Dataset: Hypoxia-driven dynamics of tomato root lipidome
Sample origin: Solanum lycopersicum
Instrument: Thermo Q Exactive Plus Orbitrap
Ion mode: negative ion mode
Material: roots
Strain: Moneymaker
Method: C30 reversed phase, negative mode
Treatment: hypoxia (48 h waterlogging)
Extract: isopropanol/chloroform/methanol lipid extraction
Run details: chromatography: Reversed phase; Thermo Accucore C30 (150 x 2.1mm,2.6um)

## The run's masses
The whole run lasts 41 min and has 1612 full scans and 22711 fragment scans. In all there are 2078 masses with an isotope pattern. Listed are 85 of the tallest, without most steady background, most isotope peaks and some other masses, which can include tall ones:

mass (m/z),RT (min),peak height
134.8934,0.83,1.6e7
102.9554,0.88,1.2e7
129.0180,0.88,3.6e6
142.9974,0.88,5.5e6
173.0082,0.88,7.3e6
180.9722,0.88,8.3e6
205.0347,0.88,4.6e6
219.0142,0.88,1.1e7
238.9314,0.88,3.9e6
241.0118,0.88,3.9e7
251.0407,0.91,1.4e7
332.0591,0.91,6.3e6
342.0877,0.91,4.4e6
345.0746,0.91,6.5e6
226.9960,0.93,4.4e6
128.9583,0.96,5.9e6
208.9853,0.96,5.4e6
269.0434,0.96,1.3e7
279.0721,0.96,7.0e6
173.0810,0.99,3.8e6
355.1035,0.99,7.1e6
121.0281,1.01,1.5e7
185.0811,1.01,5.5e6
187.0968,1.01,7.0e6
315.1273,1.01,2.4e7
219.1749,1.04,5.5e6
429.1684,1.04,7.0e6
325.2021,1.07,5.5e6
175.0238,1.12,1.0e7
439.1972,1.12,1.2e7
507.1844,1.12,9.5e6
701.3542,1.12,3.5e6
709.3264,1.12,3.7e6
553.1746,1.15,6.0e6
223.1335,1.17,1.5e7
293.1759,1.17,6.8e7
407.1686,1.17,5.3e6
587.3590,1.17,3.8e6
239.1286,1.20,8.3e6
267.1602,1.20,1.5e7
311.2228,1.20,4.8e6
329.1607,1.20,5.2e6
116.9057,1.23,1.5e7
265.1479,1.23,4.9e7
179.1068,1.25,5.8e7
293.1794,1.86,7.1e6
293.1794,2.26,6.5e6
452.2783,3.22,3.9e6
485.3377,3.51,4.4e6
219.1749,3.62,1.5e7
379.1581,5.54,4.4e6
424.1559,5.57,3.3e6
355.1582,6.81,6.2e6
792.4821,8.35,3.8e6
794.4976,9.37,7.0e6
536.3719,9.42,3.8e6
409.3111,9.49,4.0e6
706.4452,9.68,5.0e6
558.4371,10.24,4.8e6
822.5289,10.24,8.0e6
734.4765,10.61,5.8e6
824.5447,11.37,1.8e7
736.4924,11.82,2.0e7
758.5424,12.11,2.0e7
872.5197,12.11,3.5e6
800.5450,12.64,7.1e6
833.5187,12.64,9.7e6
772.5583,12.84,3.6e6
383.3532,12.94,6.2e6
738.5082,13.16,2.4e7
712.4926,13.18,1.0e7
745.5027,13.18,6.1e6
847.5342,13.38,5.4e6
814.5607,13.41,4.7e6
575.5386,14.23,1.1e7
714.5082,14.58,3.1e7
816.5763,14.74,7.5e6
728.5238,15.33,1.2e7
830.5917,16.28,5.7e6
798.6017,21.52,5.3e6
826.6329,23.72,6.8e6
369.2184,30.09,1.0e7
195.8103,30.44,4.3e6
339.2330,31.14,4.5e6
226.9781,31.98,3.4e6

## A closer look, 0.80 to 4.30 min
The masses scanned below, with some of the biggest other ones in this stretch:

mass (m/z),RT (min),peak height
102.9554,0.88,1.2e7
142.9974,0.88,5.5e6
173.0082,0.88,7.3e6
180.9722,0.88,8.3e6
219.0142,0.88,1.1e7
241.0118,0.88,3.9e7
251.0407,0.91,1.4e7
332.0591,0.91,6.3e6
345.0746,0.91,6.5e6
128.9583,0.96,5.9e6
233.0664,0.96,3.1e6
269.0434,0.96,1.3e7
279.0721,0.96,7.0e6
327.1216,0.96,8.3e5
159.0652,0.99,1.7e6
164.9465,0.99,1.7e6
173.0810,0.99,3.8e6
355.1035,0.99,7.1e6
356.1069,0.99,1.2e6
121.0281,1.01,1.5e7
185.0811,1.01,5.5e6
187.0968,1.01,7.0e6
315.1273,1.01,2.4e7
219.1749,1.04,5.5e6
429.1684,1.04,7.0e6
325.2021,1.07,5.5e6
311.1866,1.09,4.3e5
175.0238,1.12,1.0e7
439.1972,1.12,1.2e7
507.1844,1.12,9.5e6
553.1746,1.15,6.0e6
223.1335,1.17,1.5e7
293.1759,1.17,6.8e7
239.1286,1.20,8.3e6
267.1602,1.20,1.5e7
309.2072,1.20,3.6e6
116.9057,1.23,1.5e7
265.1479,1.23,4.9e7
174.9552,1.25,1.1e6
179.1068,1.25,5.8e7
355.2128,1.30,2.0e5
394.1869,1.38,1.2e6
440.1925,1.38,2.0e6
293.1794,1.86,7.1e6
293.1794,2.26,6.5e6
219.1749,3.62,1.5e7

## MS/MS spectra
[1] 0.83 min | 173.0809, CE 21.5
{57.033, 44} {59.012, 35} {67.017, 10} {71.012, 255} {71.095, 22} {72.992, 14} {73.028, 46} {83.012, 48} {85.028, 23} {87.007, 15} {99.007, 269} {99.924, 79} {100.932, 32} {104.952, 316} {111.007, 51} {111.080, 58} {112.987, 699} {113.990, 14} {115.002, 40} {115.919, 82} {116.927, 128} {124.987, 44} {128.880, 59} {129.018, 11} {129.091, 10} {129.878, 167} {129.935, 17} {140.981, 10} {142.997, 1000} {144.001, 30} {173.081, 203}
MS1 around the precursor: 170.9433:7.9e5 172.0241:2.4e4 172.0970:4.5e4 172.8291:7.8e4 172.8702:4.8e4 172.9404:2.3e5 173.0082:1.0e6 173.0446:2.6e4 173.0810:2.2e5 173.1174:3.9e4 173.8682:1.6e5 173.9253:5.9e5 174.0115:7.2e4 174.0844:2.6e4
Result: Likely inorganic or metal-containing ion. A better scan would help confirm this. Confidence 0.78. The spectrum may be mixed.

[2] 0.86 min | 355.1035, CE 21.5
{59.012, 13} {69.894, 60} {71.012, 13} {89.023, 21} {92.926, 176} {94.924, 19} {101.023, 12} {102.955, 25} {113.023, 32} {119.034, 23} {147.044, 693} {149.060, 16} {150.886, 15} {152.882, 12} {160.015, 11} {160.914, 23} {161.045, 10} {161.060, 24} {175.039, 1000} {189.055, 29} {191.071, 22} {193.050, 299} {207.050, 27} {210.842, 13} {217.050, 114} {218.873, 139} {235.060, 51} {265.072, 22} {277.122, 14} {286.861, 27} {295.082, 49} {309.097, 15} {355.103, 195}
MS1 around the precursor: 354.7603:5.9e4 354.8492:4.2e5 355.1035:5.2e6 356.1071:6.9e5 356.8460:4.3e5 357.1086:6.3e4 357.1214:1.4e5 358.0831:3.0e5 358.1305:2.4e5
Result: Likely 1-O-trans-cinnamoyl-beta-D-glucopyranose, O=C(C=Cc1ccccc1)OC1OC(CO)C(O)C(O)C1O or a close isomer (C15H18O7, [M+HCOO]-). Confidence 0.77. Likely class: Cinnamic acids and derivatives. A better scan would help confirm this.
Peak formulas, by exact mass:
  355.103: precursor
  295.082: C14H15O7-
  235.060: C12H11O5-
  217.050: C12H9O4-
  193.050: C10H9O4-
  175.039: C10H7O3-
Possible structures for C15H18O7 [M+HCOO]- (probability):
  1-O-trans-cinnamoyl-beta-D-glucopyranose, O=C(C=Cc1ccccc1)OC1OC(CO)C(O)C(O)C1O, p=0.40
  O=C(C=Cc1ccccc1)OCC(=O)C(O)C(O)C(O)CO, p=0.03
  other, p=0.57

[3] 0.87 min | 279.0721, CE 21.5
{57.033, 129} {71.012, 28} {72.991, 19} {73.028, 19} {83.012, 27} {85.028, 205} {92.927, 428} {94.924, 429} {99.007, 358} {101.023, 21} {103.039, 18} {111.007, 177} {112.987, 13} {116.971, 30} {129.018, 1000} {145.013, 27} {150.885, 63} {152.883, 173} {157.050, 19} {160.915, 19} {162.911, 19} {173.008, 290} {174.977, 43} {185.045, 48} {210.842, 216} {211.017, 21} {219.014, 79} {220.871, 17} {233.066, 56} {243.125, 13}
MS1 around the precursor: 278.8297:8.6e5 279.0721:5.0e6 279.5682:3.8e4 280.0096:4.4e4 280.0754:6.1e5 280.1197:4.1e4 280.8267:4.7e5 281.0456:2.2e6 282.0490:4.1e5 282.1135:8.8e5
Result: Tentative composition C10H15O9-. Some main peaks are unassigned, so the spectrum may be mixed.

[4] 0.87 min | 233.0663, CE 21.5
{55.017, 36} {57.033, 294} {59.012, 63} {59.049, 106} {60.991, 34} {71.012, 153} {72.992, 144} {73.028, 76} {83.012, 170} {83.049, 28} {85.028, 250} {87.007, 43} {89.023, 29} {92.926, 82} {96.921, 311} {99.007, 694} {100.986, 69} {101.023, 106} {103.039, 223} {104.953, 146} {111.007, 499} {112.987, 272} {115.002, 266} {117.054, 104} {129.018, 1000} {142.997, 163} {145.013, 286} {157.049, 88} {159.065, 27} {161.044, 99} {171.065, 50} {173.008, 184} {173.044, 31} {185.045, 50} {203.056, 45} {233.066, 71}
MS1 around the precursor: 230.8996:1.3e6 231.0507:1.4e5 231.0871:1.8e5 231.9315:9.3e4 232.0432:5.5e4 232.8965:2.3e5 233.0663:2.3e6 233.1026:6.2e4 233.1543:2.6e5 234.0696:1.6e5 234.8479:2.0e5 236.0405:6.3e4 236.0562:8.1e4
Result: Elutes with scan 3, and together they fit one molecule, C9H14O7, as [M+HCOO]- there and [M-H]- here. That would make the ion C9H13O7-.

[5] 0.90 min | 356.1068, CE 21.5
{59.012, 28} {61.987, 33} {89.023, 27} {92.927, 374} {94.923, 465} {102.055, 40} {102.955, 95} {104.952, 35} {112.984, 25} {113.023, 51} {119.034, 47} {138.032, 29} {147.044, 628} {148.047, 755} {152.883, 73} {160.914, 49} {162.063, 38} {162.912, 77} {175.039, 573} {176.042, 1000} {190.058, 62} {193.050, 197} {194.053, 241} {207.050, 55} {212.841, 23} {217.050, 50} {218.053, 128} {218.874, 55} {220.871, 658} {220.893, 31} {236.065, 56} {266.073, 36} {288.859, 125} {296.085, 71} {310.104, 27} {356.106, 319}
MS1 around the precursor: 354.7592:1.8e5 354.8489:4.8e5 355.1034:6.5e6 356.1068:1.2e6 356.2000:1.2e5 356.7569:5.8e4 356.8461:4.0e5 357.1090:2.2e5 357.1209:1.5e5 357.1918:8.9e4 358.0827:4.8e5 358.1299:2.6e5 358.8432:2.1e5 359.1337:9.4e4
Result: The ion is C16H19O9-. The selected precursor is its M+1 isotope peak.

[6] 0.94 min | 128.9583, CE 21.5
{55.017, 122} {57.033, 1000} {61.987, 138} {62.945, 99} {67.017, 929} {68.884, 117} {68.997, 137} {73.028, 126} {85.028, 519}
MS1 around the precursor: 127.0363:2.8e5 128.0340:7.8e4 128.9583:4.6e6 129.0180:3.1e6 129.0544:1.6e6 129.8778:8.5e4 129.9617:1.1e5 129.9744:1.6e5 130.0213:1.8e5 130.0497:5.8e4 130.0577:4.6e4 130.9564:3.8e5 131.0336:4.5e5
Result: Likely inorganic or metal-containing ion. A better scan would help confirm this. Confidence 0.78. The spectrum may be mixed.

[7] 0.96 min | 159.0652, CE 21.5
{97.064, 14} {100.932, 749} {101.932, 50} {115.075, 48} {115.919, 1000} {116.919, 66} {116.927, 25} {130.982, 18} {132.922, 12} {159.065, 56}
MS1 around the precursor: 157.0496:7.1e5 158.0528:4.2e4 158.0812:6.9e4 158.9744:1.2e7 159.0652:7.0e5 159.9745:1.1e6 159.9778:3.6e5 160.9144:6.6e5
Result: Likely inorganic or metal-containing ion. Confidence 0.80. The spectrum may be mixed.

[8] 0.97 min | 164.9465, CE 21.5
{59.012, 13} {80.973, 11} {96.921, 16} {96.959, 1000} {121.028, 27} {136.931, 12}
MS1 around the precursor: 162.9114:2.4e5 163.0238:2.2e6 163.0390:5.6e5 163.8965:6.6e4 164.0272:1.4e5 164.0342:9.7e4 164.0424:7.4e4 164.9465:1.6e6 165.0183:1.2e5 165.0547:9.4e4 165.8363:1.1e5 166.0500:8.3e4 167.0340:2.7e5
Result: Likely inorganic or metal-containing ion. Confidence 0.80.

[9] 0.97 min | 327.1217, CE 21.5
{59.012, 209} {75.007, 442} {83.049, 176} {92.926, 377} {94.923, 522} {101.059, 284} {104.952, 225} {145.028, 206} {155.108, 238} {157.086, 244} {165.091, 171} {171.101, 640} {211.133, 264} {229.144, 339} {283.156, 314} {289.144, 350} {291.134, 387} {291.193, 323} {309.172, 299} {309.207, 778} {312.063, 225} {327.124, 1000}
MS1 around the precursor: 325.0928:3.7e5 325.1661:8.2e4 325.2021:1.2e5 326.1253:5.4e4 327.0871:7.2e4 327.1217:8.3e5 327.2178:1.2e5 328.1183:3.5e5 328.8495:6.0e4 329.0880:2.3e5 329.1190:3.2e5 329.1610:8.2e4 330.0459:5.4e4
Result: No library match. No confident formula. Losses from the precursor: H3PO4 to 229.144.

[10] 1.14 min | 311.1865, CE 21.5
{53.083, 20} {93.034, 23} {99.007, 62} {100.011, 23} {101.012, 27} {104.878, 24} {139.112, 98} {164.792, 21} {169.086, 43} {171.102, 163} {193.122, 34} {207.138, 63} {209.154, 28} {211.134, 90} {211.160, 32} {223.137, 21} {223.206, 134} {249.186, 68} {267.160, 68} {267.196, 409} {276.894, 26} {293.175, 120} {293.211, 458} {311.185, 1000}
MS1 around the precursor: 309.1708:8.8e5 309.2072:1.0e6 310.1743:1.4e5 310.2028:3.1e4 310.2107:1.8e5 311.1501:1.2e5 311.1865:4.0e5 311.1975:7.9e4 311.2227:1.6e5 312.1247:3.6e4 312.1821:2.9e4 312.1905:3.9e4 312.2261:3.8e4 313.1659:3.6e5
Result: Tentative composition C17H27O5-. Confidence 0.70.
Peak formulas, by exact mass:
  311.185: precursor
  293.175: C17H25O4-
  267.196: C16H27O3-
  267.160: C15H23O4-
  249.186: C16H25O2-
  223.206: C15H27O-
  211.134: C12H19O3-
  209.154: C13H21O2-
  207.138: C13H19O2-
  171.102: C9H15O3-
  93.034: C6H5O-

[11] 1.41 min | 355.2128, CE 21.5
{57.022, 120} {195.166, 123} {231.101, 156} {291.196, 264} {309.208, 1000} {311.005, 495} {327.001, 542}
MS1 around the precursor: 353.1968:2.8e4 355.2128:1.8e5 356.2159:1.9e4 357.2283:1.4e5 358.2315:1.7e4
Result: The ion is C19H31O6-.

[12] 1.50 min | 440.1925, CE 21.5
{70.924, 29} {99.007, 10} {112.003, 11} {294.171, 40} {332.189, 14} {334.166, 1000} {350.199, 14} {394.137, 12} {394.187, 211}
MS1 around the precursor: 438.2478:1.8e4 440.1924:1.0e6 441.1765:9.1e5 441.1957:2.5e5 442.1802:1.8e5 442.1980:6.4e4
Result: The ion is C21H30NO9-. Confidence 1.00.
Peak formulas, by exact mass:
  394.187: C20H28NO7-
  334.166: C18H24NO5-

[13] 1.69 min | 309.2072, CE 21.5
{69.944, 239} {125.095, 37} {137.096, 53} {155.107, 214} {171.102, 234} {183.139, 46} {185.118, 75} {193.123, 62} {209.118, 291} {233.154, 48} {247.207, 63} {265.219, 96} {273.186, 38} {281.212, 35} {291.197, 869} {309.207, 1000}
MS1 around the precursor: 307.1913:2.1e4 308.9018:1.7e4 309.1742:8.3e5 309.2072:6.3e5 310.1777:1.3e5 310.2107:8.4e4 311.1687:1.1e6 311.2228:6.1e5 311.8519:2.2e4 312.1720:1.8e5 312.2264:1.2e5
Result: C18H29O4-; most likely C18H30O4 as [M-H]-. No structure assigned. Confidence 0.96. Likely class: Fatty Acyls.
Peak formulas, by exact mass:
  309.207: precursor
  291.197: C18H27O3-
  281.212: C17H29O3-
  273.186: C18H25O2-
  247.207: C17H27O-
  233.154: C15H21O2-
  209.118: C12H17O3-
  193.123: C12H17O2-
  185.118: C10H17O3-
  183.139: C11H19O2-
  171.102: C9H15O3-

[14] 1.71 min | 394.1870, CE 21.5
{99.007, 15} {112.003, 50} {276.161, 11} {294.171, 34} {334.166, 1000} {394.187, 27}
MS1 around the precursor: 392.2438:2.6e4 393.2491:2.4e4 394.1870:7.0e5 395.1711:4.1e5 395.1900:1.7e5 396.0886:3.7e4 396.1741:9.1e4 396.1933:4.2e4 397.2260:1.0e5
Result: This mass peaks at the same time as that of scan 12, which has this ion among its fragments, so it may be a piece formed before the scan. Without that clue: Tentative composition C20H28NO7-. Confidence 0.78.
Peak formulas, by exact mass:
  394.187: precursor
  334.166: C18H24NO5-

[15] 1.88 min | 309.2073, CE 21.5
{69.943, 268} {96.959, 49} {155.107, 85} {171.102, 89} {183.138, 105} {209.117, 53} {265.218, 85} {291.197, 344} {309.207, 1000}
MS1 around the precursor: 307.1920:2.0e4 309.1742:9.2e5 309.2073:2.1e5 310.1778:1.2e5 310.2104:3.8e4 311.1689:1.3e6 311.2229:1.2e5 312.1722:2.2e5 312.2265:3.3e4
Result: C18H29O4-; most likely C18H30O4 as [M-H]-. No structure assigned. Confidence 0.94.
Peak formulas, by exact mass:
  309.207: precursor
  291.197: C18H27O3-
  265.218: C17H29O2-
  183.138: C11H19O2-
  171.102: C9H15O3-

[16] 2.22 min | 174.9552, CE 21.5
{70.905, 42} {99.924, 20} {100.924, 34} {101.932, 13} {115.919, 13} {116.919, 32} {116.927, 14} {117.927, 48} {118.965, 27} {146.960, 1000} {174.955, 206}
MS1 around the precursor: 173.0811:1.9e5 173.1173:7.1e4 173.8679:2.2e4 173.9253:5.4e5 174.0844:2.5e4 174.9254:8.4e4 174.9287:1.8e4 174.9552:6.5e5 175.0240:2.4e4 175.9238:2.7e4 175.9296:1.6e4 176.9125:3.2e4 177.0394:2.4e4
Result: Likely inorganic or metal-containing ion. Confidence 0.80.

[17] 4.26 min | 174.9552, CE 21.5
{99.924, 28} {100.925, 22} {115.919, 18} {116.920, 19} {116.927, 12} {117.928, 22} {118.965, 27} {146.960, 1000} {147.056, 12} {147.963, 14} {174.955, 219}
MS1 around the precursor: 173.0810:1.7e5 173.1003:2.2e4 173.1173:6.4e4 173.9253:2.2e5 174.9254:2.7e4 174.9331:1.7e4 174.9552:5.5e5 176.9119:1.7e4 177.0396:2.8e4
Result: Likely inorganic or metal-containing ion. Confidence 0.80.

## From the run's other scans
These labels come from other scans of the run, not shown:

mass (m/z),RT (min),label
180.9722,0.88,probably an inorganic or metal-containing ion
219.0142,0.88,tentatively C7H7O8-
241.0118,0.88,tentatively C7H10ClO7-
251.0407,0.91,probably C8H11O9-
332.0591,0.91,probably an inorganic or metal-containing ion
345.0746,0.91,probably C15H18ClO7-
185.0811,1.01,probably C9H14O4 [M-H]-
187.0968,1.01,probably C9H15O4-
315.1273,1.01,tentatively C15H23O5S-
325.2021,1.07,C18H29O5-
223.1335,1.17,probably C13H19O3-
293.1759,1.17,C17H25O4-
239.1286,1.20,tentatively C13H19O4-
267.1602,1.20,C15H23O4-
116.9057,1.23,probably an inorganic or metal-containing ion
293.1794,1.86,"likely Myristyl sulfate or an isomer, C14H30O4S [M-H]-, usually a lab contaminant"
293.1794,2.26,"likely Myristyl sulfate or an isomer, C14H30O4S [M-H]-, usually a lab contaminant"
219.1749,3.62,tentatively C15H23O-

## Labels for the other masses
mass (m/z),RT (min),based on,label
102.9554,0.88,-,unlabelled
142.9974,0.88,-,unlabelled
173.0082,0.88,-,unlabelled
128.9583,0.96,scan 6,probably an inorganic or metal-containing ion
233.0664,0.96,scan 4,probably C9H14O7 [M-H]-
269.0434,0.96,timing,probably [M+Cl]- of the molecule that gives 233.0664 (C9H14O7)
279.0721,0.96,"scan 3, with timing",probably [M+HCOO]- of the molecule that gives 233.0664 (C9H14O7)
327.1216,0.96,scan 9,unlabelled
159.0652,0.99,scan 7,probably an inorganic or metal-containing ion
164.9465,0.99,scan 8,probably an inorganic or metal-containing ion
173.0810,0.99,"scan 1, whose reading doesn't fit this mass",unlabelled
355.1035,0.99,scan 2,"likely 1-O-trans-cinnamoyl-beta-D-glucopyranose or an isomer, C15H18O7 [M+HCOO]-"
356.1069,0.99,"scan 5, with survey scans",probably an isotope peak of 355.1035
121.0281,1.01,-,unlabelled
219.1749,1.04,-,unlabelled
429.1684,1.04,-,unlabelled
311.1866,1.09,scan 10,tentatively C17H27O5-
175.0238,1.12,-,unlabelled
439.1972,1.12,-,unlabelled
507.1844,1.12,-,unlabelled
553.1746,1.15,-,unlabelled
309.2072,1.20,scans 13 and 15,probably C18H30O4 [M-H]-
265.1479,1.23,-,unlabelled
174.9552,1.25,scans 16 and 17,probably an inorganic or metal-containing ion
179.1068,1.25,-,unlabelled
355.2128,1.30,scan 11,probably C19H31O6-
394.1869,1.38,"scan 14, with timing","C20H28NO7-, probably an in-source fragment of the molecule that gives 440.1925 (C21H30NO9-)"
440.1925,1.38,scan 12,C21H30NO9-

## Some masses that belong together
- At 0.96 min, 3 masses probably come from one molecule, C9H14O7: 233.0664 [M-H]-, 279.0721 [M+HCOO]- and 269.0434 [M+Cl]-.